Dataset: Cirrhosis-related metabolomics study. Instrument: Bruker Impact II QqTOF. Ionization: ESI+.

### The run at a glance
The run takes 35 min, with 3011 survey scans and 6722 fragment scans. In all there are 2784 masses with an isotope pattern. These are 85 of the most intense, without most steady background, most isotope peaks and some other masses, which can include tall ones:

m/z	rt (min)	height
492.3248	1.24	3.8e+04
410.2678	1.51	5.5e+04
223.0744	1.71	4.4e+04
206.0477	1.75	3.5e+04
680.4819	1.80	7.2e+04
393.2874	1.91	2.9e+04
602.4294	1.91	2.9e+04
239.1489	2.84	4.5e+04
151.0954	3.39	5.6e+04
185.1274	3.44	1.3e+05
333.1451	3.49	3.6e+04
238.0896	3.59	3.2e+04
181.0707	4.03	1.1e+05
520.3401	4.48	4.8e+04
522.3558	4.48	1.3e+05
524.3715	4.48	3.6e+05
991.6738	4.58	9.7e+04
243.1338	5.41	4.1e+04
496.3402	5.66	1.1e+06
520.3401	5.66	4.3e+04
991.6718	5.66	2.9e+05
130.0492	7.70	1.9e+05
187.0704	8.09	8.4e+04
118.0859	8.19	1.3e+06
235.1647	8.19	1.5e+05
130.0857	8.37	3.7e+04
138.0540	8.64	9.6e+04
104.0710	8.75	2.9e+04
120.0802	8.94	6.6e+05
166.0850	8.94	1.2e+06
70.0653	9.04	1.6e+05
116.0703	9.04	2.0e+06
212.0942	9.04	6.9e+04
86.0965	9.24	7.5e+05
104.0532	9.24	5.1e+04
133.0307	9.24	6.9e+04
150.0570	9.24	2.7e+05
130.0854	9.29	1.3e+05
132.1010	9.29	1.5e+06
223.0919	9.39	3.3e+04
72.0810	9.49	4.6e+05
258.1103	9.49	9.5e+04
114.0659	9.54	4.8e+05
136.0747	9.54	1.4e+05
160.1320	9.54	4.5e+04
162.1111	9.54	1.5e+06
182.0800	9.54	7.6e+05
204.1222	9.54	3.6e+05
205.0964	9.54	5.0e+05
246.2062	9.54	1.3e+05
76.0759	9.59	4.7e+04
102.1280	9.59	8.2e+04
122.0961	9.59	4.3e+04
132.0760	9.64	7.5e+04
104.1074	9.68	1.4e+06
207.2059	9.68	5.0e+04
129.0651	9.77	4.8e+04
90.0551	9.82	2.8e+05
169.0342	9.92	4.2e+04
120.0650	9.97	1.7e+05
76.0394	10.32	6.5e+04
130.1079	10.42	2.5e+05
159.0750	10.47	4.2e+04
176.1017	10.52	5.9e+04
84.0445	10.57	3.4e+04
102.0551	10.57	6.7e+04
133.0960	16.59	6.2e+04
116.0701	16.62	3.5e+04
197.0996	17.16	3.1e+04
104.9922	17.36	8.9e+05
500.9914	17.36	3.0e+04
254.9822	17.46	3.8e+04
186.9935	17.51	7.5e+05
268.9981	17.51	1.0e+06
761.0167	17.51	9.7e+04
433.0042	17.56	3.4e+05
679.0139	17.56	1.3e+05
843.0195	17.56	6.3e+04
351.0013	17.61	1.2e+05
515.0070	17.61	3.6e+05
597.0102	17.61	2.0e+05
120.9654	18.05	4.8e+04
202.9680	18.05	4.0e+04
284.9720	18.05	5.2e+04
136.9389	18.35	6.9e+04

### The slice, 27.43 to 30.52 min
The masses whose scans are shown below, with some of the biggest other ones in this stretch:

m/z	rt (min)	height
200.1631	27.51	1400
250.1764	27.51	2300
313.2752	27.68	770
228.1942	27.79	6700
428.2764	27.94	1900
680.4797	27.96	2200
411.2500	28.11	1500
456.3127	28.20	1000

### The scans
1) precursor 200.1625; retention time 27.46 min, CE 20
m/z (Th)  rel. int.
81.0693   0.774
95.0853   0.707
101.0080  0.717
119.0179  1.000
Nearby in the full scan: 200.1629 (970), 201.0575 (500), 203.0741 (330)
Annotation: Composition C11H22NO2+; not identified further. A better scan would help confirm this. Some main peaks are unassigned, so the spectrum may be mixed.

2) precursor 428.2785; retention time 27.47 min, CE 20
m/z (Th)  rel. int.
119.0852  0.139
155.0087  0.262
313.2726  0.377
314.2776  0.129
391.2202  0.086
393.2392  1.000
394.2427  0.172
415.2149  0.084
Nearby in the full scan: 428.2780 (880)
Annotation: Likely the lipid LPA 16:0 (C19H39O7P, [M+NH4]+). Estimated probability 0.75.
Fragment ions:
- 393.2392 C19H38O6P+ (loss of H2O + NH3)
- 155.0087 C3H8O5P+
- 119.0852 C9H11+

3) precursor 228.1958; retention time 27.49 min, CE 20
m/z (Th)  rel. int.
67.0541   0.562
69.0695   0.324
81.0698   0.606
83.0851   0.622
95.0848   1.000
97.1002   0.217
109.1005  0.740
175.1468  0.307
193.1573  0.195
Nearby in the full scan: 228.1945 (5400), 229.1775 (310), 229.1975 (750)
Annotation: Composition C13H26NO2+; not identified further. A better scan would help confirm this. Estimated probability 0.98.
Fragment ions:
- 193.1573 C13H21O+ (loss of H2O + NH3)
- 175.1468 C13H19+ (loss of 2 H2O + NH3)
- 109.1005 C8H13+
- 97.1002 C7H13+
- 95.0848 C7H11+
- 83.0851 C6H11+
- 81.0698 C6H9+
- 69.0695 C5H9+
- 67.0541 C5H7+

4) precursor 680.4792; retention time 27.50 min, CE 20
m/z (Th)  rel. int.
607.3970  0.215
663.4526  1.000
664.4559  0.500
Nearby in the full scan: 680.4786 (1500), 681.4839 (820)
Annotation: Ion formula probably C42H67NO4P+. Estimated probability 0.67.
Fragment ions:
- 663.4526 C42H64O4P+ (loss of NH3)
- 607.3970 C38H56O4P+ (loss of C4H11N)

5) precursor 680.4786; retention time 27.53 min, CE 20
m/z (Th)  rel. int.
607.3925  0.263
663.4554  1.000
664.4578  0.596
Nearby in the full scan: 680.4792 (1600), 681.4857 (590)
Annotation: Ion formula probably C42H67NO4P+. The call may need more than this one scan. Estimated probability 0.57.
Fragment ions:
- 663.4554 C42H64O4P+ (loss of NH3)
- 607.3925 C38H56O4P+ (loss of C4H11N)
Possible structures for C42H63O4P [M+NH4]+ (probability):
- Tris(2,4-di-tert-butylphenyl)phosphate, CC(C)(C)c1ccc(OP(=O)(Oc2ccc(C(C)(C)C)cc2C(C)(C)C)Oc2ccc(C(C)(C)C)cc2C(C)(C)C)c(C(C)(C)C)c1 0.34
- none of these 0.66

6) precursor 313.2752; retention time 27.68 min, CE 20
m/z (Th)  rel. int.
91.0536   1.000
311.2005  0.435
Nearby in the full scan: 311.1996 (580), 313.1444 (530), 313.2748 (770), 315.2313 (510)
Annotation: Ion formula probably C19H37O3+. Possibly formed in the source. Estimated probability 0.74.
Fragment ions:
- 91.0536 C7H7+

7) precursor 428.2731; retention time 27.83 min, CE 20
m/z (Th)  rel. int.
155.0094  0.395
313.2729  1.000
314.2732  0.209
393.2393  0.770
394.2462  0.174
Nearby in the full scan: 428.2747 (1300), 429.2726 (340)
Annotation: Composition C19H43NO7P+; not identified further. Estimated probability 0.96. Likely class: Glycerophospholipids. A better scan would help confirm this.
Fragment ions:
- 393.2393 C19H38O6P+ (loss of H2O + NH3)
- 155.0094 C3H8O5P+

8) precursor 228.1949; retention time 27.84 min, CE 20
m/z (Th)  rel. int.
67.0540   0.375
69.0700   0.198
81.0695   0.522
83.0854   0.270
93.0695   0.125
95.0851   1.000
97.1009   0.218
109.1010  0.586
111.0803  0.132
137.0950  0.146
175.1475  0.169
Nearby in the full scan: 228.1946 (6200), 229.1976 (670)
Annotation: Composition C13H26NO2+; not identified further. A better scan would help confirm this. Estimated probability 0.98.
Fragment ions:
- 175.1475 C13H19+ (loss of 2 H2O + NH3)
- 111.0803 C7H11O+
- 109.1010 C8H13+
- 97.1009 C7H13+
- 95.0851 C7H11+
- 93.0695 C7H9+
- 83.0854 C6H11+
- 81.0695 C6H9+
- 69.0700 C5H9+
- 67.0540 C5H7+

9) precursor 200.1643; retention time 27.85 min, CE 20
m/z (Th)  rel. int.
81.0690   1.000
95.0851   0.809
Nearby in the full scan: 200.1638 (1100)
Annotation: Composition C11H22NO2+; not identified further. A better scan would help confirm this. Estimated probability 0.98.
Fragment ions:
- 95.0851 C7H11+
- 81.0690 C6H9+

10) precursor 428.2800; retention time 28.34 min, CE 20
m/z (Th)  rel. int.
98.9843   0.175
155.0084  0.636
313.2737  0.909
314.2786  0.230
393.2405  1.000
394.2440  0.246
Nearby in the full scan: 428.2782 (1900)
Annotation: Likely the lipid LPA 16:0 (C19H39O7P, [M+NH4]+).

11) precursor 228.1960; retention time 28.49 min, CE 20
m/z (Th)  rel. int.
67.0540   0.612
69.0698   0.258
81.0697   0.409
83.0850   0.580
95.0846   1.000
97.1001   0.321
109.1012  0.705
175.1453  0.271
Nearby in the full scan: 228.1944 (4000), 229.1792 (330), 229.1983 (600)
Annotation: Composition C13H26NO2+; not identified further. A better scan would help confirm this. Estimated probability 0.98.
Fragment ions:
- 109.1012 C8H13+
- 97.1001 C7H13+
- 95.0846 C7H11+
- 83.0850 C6H11+
- 81.0697 C6H9+
- 69.0698 C5H9+
- 67.0540 C5H7+

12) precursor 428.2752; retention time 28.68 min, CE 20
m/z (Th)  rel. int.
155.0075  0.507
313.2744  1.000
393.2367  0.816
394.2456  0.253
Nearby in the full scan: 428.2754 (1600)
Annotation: Composition C19H43NO7P+; not identified further.

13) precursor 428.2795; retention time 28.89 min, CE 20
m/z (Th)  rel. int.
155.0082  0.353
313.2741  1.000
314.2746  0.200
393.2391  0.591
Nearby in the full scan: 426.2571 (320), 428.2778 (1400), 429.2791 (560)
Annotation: Composition C19H43NO7P+; not identified further. A better scan would help confirm this.

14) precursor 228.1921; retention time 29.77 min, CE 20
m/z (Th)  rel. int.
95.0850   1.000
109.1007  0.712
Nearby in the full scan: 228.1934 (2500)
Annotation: Composition C13H26NO2+; not identified further. Estimated probability 1.00.
Fragment ions:
- 109.1007 C8H13+
- 95.0850 C7H11+

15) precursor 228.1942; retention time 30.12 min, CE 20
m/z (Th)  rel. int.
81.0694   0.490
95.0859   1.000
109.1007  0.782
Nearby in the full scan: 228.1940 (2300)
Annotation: Composition C13H26NO2+; not identified further. Estimated probability 1.00.
Fragment ions:
- 109.1007 C8H13+
- 95.0859 C7H11+
- 81.0694 C6H9+

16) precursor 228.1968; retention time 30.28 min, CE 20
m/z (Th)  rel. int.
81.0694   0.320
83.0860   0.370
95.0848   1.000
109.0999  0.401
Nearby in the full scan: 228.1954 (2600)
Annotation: Composition C13H26NO2+; not identified further. A better scan would help confirm this. Estimated probability 0.97.
Fragment ions:
- 109.0999 C8H13+
- 95.0848 C7H11+
- 83.0860 C6H11+
- 81.0694 C6H9+

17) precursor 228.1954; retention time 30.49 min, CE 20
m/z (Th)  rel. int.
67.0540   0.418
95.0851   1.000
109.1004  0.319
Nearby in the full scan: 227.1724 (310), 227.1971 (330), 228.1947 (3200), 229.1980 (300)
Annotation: Composition C13H26NO2+; not identified further. A better scan would help confirm this. Estimated probability 0.98.
Fragment ions:
- 109.1004 C8H13+
- 95.0851 C7H11+
- 67.0540 C5H7+

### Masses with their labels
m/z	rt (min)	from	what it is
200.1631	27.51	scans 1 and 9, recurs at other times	probably C11H22NO2+ (the spectrum may be mixed) (perhaps background, or a peak's tail)
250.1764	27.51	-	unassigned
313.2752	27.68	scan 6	tentatively C19H37O3+
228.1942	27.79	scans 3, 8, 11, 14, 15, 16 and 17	probably C13H26NO2+
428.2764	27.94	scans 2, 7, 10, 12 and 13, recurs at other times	likely LPA 16:0, C19H39O7P [M+NH4]+ (perhaps background, or a peak's tail)
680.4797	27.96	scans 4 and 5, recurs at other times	tentatively C42H67NO4P+ (perhaps background, or a peak's tail)
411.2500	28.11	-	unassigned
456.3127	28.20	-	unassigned